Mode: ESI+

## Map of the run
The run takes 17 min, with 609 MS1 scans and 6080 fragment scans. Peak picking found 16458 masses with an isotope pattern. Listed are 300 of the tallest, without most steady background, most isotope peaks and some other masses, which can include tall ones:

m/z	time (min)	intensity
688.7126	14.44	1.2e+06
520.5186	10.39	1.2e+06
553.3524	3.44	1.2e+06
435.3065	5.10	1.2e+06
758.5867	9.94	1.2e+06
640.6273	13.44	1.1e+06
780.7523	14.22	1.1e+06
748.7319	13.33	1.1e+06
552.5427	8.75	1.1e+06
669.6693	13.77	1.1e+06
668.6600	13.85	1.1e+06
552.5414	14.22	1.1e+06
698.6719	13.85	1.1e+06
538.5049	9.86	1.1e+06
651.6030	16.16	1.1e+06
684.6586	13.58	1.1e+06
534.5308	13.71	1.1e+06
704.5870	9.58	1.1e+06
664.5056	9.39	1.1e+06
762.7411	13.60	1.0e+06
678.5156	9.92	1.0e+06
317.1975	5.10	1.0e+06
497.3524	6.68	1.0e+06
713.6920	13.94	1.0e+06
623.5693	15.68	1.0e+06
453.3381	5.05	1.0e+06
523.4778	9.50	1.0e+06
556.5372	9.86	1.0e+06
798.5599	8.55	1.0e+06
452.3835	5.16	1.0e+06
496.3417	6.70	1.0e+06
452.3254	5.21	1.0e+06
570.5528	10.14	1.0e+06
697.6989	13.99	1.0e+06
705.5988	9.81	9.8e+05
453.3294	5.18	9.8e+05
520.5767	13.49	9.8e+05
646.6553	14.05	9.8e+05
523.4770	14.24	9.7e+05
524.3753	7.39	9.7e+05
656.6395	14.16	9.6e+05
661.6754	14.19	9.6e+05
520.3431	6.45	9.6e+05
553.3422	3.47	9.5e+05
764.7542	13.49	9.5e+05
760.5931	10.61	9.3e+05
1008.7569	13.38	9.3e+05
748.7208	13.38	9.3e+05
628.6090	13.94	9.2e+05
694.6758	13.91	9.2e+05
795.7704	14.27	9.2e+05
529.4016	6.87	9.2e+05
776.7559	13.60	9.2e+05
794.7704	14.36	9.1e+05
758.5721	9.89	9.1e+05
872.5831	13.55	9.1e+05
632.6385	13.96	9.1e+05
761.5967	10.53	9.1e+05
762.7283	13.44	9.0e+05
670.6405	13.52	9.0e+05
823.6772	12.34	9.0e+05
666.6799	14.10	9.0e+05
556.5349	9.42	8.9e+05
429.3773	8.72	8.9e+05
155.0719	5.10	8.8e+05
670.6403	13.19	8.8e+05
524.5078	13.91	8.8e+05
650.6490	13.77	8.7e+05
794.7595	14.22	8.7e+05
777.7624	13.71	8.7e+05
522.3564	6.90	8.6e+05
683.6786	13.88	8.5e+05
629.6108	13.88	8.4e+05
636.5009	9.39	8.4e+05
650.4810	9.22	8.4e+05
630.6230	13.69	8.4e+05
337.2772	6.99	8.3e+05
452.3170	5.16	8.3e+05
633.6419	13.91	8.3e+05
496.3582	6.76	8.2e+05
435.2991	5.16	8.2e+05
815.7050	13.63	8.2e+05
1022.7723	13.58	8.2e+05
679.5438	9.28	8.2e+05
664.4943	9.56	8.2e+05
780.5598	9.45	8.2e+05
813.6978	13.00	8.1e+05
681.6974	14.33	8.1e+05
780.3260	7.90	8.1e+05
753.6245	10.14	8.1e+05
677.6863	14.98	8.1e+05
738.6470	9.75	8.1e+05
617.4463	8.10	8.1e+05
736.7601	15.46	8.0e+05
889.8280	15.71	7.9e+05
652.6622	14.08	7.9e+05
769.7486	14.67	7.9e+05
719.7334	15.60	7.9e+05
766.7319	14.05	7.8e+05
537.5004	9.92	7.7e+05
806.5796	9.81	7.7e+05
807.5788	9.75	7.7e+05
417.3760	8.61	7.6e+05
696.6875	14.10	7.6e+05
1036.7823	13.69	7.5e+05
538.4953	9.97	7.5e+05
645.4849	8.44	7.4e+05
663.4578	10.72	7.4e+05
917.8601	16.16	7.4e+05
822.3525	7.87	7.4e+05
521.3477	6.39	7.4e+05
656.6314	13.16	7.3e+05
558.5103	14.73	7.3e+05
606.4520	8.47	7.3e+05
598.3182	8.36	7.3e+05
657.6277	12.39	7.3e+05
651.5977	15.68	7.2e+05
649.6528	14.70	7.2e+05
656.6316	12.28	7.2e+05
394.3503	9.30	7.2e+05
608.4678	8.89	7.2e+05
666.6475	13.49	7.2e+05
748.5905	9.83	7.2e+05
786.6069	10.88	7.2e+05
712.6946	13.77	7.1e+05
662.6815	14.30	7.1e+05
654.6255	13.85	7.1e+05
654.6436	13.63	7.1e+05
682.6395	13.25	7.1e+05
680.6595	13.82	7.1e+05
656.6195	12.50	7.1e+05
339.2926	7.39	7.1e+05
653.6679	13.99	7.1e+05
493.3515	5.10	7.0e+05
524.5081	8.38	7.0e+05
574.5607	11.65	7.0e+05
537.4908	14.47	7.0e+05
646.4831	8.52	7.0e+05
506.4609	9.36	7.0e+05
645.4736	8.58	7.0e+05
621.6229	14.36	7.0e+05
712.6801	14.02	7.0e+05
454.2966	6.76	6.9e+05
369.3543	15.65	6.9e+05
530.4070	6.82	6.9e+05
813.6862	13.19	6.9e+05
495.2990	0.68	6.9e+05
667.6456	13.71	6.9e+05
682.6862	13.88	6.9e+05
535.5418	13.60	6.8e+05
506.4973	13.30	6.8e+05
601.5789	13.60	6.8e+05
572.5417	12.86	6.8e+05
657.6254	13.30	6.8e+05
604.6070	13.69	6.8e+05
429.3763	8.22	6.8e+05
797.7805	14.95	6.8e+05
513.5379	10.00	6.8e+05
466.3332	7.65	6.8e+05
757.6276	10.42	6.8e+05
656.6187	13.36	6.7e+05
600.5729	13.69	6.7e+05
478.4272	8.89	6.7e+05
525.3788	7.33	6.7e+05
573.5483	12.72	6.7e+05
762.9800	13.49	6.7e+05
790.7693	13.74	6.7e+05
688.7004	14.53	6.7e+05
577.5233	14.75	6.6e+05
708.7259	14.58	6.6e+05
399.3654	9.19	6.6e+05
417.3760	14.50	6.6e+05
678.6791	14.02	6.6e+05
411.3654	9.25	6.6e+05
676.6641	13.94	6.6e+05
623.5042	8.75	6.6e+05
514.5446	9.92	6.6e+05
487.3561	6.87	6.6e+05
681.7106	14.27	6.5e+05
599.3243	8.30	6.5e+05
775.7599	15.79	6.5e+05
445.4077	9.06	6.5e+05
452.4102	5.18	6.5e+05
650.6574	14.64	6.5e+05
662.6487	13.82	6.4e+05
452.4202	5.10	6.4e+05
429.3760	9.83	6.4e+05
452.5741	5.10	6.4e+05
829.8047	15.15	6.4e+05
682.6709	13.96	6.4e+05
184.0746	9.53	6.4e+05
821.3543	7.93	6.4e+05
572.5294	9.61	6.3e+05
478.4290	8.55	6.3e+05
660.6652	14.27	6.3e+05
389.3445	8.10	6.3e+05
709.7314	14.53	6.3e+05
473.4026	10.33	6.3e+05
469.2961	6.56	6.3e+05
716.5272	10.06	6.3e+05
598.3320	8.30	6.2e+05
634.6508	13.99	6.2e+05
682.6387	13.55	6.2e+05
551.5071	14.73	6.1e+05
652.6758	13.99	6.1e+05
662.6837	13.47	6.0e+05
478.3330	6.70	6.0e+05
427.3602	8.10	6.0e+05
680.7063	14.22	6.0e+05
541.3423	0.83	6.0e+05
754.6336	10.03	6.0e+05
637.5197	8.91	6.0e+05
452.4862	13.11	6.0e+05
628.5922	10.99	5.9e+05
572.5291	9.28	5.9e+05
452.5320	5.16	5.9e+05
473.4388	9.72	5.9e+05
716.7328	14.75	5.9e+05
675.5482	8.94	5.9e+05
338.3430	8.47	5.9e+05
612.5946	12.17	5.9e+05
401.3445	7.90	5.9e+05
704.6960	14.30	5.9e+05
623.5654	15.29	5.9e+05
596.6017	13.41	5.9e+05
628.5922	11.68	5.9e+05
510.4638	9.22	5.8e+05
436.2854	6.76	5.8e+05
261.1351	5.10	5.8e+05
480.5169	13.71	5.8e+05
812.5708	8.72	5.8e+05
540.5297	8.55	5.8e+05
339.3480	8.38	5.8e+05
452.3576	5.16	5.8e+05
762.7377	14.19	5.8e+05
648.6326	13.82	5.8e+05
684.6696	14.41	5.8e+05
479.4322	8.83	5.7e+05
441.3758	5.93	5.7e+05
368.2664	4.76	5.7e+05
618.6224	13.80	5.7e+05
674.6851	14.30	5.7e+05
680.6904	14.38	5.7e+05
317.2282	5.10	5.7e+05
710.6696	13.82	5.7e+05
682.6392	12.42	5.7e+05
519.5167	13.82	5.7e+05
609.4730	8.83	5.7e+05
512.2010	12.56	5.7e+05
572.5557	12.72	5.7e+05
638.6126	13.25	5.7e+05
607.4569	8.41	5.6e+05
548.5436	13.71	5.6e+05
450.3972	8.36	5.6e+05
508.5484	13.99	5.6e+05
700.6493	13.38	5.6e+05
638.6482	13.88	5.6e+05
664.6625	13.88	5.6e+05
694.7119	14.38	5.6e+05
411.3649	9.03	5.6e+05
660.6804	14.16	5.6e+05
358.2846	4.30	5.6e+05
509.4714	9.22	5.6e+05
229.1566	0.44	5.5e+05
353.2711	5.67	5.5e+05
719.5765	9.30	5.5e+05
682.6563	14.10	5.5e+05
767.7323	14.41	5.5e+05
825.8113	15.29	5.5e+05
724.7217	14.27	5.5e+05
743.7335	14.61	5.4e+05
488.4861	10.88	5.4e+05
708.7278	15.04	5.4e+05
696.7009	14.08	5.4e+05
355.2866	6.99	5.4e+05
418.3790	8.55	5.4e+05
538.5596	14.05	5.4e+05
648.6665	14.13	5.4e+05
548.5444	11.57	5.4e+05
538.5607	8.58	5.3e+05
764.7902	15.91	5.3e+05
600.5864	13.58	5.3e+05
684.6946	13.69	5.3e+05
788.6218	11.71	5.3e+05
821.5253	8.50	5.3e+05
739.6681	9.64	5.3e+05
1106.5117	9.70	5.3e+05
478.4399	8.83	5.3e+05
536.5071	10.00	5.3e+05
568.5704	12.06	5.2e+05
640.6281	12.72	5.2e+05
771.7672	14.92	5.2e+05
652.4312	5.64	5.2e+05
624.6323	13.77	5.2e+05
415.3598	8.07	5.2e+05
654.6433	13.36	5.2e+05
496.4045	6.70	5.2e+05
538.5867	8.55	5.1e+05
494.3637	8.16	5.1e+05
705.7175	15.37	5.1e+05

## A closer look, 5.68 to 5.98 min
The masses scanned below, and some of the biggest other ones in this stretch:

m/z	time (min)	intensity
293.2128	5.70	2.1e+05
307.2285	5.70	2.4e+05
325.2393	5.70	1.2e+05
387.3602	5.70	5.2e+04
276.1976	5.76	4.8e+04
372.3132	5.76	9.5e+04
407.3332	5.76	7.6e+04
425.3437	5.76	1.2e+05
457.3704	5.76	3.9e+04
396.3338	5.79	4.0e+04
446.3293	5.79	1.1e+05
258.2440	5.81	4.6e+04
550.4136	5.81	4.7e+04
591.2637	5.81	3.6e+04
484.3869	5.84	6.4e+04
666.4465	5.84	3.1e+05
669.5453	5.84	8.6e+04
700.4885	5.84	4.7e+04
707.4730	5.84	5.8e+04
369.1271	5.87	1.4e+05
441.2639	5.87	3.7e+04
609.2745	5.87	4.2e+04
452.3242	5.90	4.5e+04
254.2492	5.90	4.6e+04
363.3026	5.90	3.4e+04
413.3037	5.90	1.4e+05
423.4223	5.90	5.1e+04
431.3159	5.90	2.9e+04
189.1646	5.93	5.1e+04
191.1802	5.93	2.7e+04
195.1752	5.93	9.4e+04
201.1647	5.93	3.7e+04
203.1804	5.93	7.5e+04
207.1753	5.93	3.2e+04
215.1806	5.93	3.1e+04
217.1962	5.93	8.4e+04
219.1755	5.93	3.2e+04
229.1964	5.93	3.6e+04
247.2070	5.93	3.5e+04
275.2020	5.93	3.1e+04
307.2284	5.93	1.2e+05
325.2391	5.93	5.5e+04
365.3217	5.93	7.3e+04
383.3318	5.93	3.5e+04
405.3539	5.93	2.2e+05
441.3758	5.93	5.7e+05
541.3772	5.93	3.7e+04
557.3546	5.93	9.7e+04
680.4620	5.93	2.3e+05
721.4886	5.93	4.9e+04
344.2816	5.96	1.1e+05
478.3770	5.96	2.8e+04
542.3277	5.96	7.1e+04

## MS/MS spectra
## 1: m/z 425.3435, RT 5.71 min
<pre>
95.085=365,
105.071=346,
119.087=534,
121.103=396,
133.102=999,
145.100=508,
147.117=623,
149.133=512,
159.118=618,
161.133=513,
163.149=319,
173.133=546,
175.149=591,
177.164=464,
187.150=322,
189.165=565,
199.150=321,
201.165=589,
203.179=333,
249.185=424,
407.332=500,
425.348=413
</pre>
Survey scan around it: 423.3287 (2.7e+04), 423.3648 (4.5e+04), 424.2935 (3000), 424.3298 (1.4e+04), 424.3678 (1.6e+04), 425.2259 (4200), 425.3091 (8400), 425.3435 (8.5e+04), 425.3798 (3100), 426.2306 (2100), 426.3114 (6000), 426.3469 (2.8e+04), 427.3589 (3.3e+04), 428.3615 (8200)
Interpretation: Composition C29H45O2+; not identified further. Confidence 1.00.

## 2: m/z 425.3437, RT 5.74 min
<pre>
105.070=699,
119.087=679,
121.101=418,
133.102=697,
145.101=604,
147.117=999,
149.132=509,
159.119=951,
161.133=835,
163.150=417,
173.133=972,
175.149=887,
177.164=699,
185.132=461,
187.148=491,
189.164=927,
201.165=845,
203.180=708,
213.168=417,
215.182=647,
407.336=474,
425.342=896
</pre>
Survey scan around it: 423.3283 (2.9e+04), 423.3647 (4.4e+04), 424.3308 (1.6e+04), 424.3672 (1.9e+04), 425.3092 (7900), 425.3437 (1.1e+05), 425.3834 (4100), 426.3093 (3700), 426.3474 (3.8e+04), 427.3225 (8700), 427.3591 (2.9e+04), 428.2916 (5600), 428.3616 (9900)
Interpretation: Composition C29H45O2+; not identified further. Confidence 1.00.

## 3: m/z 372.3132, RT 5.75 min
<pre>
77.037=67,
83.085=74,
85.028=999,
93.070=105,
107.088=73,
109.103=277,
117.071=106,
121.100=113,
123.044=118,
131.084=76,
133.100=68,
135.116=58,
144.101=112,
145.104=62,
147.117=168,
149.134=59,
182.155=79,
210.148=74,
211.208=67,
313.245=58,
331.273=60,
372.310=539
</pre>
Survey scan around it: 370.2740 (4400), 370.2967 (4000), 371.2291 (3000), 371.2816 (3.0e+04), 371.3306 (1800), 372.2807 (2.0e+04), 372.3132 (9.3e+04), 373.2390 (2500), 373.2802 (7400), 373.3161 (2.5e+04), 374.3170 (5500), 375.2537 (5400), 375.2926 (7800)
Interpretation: Tentative composition C21H42NO4+. Confidence 0.90. Class: Fatty Acyls.

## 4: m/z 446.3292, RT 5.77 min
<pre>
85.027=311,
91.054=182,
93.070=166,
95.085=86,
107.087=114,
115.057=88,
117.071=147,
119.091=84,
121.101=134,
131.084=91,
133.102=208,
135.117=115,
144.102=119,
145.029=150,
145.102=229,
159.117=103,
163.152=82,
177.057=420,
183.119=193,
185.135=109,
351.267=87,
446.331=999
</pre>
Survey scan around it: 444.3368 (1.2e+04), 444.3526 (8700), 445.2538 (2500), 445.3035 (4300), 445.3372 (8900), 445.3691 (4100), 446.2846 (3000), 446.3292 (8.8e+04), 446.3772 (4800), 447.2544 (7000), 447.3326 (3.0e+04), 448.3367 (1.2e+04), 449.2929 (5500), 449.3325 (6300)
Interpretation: Peaks explained: 183.119 C14H15+, 145.102 C11H13+, 145.029 C9H5O2+, 133.102 C10H13+, 93.070 C7H9+, 91.054 C7H7+. Composition C27H44NO4+; not identified further.

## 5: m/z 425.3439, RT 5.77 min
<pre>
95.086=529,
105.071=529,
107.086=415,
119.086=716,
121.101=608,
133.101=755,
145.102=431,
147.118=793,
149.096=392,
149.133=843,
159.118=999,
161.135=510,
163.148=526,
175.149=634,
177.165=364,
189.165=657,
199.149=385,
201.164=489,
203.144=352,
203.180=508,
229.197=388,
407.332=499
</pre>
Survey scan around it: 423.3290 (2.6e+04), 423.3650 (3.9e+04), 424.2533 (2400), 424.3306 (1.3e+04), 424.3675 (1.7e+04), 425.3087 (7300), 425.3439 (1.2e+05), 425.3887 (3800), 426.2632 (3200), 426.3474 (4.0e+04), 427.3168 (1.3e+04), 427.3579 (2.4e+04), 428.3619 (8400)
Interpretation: Composition C29H45O2+; not identified further. Confidence 1.00.

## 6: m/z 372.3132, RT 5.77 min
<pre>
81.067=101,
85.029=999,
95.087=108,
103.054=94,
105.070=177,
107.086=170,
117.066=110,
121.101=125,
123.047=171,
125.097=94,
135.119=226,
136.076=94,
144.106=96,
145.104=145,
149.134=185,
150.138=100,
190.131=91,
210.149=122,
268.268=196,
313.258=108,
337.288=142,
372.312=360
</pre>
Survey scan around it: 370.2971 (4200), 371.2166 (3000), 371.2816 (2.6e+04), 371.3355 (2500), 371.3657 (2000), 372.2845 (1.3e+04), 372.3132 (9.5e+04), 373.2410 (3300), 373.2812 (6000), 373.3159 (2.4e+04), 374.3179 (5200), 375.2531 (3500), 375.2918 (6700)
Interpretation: Tentative composition C21H42NO4+. Confidence 0.61.

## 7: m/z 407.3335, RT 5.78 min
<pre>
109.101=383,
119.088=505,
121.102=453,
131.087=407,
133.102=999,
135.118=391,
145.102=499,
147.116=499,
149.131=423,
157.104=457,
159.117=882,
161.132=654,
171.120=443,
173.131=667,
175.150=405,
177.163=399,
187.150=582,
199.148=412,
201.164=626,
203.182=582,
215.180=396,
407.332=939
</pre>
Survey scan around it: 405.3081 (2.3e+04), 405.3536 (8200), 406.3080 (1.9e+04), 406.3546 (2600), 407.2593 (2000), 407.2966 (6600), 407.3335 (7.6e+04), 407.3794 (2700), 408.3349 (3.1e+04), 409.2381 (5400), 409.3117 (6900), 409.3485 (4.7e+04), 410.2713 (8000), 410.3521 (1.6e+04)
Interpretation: Appears at about the same time as scan 1, whose fragments include this mass, so it may be a piece broken off in the ion source. Going by this scan only: Composition C29H43O+; not identified further. This ion alone may not settle the call.

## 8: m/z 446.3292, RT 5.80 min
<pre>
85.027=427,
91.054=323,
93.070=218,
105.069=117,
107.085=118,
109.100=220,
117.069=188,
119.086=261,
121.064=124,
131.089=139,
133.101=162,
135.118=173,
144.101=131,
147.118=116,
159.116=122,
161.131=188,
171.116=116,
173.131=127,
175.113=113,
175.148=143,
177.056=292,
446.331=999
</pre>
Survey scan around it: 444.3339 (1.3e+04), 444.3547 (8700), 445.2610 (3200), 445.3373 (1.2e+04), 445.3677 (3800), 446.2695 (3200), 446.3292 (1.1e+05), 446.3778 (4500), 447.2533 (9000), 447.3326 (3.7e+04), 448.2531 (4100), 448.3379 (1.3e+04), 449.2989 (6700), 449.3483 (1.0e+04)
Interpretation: Composition C27H44NO4+; not identified further. Confidence 0.97.

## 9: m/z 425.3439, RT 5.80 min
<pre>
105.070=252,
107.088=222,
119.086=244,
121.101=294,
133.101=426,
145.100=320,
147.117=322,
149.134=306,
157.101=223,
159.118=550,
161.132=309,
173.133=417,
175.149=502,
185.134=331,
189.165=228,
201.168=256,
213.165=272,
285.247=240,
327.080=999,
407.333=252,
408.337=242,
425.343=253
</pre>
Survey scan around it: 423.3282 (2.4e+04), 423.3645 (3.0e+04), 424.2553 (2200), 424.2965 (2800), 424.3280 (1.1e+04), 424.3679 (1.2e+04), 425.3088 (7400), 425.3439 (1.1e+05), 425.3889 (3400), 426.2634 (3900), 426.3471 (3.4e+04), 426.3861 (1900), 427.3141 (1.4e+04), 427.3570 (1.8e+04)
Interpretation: Losses from the precursor: H2O to 407.333. Assigned product ions: 175.149 C13H19+, 173.133 C13H17+, 133.101 C10H13+. Composition C29H45O2+; not identified further. Confidence 0.94.

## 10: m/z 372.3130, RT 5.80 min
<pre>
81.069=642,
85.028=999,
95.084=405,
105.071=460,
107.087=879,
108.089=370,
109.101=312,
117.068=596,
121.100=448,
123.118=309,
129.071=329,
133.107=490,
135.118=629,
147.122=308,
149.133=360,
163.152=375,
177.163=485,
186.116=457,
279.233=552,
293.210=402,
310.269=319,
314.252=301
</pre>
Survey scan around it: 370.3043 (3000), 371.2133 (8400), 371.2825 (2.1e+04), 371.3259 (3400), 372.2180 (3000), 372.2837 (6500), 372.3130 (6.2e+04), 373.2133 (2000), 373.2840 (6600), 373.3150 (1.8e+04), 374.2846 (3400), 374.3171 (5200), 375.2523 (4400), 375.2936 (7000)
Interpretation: Small ions: 149.133 C11H17+, 135.118 C10H15+, 129.071 C10H9+, 109.101 C8H13+, 105.071 C8H9+.

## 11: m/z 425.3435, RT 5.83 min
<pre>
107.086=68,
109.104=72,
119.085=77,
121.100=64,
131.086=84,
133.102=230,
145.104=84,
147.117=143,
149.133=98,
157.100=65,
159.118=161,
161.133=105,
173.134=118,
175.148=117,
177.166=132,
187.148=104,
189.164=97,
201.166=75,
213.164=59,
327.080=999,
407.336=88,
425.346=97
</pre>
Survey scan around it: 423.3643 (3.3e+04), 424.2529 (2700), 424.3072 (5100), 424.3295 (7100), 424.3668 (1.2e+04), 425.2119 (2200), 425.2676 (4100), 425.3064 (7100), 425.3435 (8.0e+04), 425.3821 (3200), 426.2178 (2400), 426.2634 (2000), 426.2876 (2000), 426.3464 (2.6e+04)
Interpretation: Composition C29H45O2+; not identified further. A better scan would help confirm this. Some main peaks are unassigned, so the spectrum may be mixed.

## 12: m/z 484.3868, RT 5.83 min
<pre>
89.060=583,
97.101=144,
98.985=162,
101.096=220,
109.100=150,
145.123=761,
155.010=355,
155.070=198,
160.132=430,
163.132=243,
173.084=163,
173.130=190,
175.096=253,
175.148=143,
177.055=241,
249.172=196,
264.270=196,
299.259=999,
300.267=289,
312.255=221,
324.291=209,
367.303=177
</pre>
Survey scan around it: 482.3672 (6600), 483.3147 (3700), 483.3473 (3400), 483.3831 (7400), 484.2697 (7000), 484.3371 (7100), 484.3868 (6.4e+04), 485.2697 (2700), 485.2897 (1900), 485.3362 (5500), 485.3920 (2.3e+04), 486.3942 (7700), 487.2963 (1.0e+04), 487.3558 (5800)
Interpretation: Small ions: 97.101 C7H13+, 89.060 C4H9O2+. Possible markers: 89.060 (polyethylene glycol unit).

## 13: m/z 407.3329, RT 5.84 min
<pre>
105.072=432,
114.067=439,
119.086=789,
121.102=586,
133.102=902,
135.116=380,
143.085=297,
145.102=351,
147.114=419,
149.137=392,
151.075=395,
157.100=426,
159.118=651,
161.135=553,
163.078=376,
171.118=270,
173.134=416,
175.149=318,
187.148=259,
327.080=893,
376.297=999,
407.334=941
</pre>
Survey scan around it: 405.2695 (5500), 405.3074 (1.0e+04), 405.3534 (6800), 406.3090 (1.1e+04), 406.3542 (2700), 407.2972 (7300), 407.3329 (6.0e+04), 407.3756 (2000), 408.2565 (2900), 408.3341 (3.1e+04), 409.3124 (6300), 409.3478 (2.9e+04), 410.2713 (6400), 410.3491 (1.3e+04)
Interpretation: Comes out with scan 1, which has this ion among its fragments, so it may be a piece formed before the scan. Going by this scan only: Tentative composition C29H43O+. This ion alone may not settle the call.

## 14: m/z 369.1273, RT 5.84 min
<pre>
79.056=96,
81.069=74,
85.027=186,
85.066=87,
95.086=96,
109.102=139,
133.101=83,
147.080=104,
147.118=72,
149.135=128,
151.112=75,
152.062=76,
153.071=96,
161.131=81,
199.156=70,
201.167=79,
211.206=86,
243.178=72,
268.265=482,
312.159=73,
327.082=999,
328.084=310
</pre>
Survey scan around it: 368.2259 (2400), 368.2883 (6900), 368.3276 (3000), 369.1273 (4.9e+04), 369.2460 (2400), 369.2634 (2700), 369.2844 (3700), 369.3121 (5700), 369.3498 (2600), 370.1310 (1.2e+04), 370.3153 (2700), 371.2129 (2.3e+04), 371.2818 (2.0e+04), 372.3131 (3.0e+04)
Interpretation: Tentative composition C21H22O4P+. A better scan would help confirm this. Some main peaks are unassigned, so the spectrum may be mixed.

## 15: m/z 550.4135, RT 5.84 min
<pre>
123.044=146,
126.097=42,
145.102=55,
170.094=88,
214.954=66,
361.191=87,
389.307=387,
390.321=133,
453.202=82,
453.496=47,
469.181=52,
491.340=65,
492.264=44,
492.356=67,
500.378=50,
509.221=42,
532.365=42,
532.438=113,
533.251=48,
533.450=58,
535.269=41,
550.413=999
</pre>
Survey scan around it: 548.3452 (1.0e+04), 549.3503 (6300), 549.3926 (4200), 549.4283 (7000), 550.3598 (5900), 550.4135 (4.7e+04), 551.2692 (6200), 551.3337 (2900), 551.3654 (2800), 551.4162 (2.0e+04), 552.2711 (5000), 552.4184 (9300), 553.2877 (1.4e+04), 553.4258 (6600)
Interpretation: Losses from the precursor: C3H9N to 491.340. Small ions: 145.102 C11H13+.

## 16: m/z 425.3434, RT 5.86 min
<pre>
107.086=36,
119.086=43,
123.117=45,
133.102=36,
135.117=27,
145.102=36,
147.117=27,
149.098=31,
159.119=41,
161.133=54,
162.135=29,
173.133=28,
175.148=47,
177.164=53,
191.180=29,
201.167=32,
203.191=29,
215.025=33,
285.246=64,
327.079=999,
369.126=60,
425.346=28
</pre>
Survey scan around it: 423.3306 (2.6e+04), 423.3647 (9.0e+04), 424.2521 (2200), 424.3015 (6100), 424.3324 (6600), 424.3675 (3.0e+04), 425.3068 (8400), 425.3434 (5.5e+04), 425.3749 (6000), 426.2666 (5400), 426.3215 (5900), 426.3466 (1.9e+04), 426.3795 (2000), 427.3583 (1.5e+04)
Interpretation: Composition C29H45O2+; not identified further. A better scan would help confirm this. Some main peaks are unassigned, so the spectrum may be mixed.

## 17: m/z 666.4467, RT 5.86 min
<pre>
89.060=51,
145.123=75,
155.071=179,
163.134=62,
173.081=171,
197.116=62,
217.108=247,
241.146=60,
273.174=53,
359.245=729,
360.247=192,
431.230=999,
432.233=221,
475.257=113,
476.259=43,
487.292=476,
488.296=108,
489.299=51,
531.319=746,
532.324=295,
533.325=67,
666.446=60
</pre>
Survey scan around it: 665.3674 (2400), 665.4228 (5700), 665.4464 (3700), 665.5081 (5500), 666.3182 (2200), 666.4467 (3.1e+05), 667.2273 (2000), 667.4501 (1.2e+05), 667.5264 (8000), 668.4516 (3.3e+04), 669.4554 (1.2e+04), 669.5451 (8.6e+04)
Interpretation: Small ions: 163.134 C8H19O3+, 145.123 C8H17O2+, 89.060 C4H9O2+.

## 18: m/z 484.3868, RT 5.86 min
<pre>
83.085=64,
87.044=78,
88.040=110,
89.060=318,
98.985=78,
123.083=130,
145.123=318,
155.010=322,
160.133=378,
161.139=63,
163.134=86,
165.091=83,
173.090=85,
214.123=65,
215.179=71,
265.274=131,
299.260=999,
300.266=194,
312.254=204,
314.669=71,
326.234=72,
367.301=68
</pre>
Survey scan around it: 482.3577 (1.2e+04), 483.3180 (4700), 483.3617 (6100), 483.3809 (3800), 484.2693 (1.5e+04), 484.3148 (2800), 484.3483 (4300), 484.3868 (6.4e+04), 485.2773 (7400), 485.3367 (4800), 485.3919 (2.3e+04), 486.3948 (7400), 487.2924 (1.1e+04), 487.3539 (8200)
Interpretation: Small ions: 163.134 C8H19O3+, 89.060 C4H9O2+, 88.040 C3H6NO2+, 87.044 C4H7O2+, 83.085 C6H11+. Possible markers: 89.060 (polyethylene glycol unit).

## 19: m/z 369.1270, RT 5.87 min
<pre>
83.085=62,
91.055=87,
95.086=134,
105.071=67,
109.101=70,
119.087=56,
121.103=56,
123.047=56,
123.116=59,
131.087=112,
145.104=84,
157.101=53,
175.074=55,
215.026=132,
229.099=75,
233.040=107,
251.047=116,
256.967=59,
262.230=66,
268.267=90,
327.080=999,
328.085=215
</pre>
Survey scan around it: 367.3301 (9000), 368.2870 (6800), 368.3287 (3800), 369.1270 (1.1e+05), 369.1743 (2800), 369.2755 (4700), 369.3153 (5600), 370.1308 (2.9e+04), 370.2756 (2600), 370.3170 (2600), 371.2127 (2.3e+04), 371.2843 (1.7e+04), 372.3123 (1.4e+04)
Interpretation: Losses from the precursor: C3H6 to 327.080. Peaks explained: 327.080 C18H16O4P+, 251.047 C12H12O4P+, 131.087 C10H11+, 109.101 C8H13+, 95.086 C7H11+, 91.055 C7H7+. Likely formula C21H21O4P ([M+H]+, ion C21H22O4P+). Confidence 0.72.
Possible structures for C21H21O4P [M+H]+ (probability):
- 16% 2-Isopropylphenyl diphenyl phosphate, CC(C)c1ccccc1OP(=O)(Oc1ccccc1)Oc1ccccc1
- 13% diphenyl (4-propan-2-ylphenyl) phosphate, CC(C)c1ccc(OP(=O)(Oc2ccccc2)Oc2ccccc2)cc1
- 71% other

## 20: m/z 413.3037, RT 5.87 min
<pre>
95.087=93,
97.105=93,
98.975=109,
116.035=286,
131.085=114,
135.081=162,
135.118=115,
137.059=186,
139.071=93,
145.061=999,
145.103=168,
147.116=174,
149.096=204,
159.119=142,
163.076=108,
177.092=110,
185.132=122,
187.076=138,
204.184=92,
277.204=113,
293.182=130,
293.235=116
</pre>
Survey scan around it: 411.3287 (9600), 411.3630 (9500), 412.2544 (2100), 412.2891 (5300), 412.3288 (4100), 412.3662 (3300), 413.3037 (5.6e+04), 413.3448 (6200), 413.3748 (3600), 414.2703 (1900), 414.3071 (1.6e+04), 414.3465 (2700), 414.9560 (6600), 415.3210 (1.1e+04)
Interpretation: Small ions: 135.118 C10H15+, 116.035 C4H6NO3+. Tentative formulas, best first: C22H41N2O5+, score 0.38.

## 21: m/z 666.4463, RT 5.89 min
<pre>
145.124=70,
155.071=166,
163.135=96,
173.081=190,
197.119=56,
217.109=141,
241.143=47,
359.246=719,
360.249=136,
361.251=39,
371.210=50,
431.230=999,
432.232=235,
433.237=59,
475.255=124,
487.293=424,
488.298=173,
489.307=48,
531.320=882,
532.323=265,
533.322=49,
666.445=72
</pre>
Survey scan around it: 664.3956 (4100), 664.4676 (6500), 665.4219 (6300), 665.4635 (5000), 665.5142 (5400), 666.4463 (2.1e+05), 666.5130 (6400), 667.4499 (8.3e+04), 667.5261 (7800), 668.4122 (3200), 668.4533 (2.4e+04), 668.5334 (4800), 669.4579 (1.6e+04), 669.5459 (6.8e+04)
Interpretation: Small ions: 155.071 C8H11O3+, 145.124 C8H17O2+.

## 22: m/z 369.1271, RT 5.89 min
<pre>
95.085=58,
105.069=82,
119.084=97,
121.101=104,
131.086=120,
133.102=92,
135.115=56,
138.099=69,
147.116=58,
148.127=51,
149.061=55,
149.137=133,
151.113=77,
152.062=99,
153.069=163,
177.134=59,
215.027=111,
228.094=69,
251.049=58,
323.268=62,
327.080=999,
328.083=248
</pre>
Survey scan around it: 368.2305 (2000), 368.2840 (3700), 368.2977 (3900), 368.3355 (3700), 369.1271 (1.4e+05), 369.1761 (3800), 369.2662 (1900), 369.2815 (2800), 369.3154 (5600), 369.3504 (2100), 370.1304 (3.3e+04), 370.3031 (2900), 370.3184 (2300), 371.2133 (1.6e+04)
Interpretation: Likely formula C21H21O4P ([M+H]+, ion C21H22O4P+). Confidence 0.92.
Possible structures for C21H21O4P [M+H]+ (probability):
- 22% 2-Isopropylphenyl diphenyl phosphate, CC(C)c1ccccc1OP(=O)(Oc1ccccc1)Oc1ccccc1
- 21% diphenyl (4-propan-2-ylphenyl) phosphate, CC(C)c1ccc(OP(=O)(Oc2ccccc2)Oc2ccccc2)cc1
- 4% diphenyl (3-propan-2-ylphenyl) phosphate, CC(C)c1cccc(OP(=O)(Oc2ccccc2)Oc2ccccc2)c1
- 53% other

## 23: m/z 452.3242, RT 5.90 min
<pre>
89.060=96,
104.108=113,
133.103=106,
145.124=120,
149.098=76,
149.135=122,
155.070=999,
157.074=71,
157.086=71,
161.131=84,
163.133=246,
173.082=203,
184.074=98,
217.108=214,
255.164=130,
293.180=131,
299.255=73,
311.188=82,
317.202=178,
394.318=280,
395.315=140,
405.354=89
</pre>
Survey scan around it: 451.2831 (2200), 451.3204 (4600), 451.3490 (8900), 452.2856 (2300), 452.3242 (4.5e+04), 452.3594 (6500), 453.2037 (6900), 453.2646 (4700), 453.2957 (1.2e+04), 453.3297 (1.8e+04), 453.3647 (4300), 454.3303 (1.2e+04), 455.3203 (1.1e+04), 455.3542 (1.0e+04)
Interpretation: Tentative composition C22H46NO8+. Confidence 0.58.

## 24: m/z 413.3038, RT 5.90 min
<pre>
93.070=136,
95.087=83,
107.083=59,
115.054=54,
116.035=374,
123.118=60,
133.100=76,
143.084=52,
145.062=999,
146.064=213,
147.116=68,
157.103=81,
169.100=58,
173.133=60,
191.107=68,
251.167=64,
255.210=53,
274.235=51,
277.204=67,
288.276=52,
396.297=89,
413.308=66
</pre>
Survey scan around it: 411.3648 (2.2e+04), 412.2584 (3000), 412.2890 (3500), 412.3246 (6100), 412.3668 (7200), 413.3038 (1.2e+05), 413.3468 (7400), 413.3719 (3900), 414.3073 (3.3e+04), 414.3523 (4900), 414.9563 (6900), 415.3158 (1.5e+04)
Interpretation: Small ions: 173.133 C13H17+, 123.118 C9H15+, 116.035 C4H6NO3+, 95.087 C7H11+, 93.070 C7H9+.

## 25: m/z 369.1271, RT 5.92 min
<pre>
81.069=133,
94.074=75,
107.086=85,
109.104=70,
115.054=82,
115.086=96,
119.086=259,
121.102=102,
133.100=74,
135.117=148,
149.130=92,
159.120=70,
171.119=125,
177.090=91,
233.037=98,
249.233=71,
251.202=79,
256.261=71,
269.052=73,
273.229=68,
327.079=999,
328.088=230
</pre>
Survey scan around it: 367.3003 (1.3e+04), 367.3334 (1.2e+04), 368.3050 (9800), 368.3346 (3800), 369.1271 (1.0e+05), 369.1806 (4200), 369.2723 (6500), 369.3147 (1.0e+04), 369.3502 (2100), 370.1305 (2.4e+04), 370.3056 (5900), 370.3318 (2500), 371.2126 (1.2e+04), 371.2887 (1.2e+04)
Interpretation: Losses from the precursor: C3H6 to 327.079. [M+H]+ of C21H21O4P; probably 2-Isopropylphenyl diphenyl phosphate, CC(C)c1ccccc1OP(=O)(Oc1ccccc1)Oc1ccccc1 or a near isomer. Confidence 0.75.
Possible structures for C21H21O4P [M+H]+ (probability):
- 43% 2-Isopropylphenyl diphenyl phosphate, CC(C)c1ccccc1OP(=O)(Oc1ccccc1)Oc1ccccc1
- 12% diphenyl (4-propan-2-ylphenyl) phosphate, CC(C)c1ccc(OP(=O)(Oc2ccccc2)Oc2ccccc2)cc1
- 6% diphenyl (3-propan-2-ylphenyl) phosphate, CC(C)c1cccc(OP(=O)(Oc2ccccc2)Oc2ccccc2)c1
- 39% other

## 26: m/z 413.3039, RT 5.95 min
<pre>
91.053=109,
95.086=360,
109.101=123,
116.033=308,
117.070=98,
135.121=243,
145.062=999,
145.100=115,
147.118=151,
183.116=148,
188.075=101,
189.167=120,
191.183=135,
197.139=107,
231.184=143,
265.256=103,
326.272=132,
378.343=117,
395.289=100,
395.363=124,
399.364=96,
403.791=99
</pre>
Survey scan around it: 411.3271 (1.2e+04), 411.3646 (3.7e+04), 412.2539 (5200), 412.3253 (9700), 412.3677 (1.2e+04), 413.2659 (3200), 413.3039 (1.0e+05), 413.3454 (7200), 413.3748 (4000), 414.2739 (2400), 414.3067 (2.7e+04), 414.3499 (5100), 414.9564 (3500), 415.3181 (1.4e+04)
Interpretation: Tentative composition C22H41N2O5+. This spectrum alone may not be enough to confirm it. Confidence 0.57.

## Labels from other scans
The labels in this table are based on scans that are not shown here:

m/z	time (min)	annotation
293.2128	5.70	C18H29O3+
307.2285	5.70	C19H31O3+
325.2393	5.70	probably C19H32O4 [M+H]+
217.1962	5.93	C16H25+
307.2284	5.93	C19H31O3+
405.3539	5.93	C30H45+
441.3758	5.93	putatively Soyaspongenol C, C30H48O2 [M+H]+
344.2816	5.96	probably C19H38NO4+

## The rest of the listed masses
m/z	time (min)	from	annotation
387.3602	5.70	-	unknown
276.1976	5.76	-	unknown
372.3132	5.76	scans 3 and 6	tentatively C21H42NO4+
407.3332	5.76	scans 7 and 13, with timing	C29H43O+, probably an in-source fragment of the molecule that gives 425.3437 (C29H45O2+)
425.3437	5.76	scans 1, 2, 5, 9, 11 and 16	C29H45O2+
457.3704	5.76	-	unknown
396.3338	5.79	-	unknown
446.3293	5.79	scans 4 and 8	probably C27H44NO4+
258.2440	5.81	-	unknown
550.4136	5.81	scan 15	unknown
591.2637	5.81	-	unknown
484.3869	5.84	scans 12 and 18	unknown
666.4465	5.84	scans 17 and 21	unknown
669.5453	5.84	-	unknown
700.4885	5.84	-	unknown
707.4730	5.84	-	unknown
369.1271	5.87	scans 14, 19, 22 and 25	likely 2-Isopropylphenyl diphenyl phosphate or an isomer, C21H21O4P [M+H]+, usually a lab contaminant
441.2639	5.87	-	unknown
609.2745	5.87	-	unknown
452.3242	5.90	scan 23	tentatively C22H46NO8+
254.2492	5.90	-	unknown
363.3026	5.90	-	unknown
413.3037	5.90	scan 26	tentatively C22H41N2O5+
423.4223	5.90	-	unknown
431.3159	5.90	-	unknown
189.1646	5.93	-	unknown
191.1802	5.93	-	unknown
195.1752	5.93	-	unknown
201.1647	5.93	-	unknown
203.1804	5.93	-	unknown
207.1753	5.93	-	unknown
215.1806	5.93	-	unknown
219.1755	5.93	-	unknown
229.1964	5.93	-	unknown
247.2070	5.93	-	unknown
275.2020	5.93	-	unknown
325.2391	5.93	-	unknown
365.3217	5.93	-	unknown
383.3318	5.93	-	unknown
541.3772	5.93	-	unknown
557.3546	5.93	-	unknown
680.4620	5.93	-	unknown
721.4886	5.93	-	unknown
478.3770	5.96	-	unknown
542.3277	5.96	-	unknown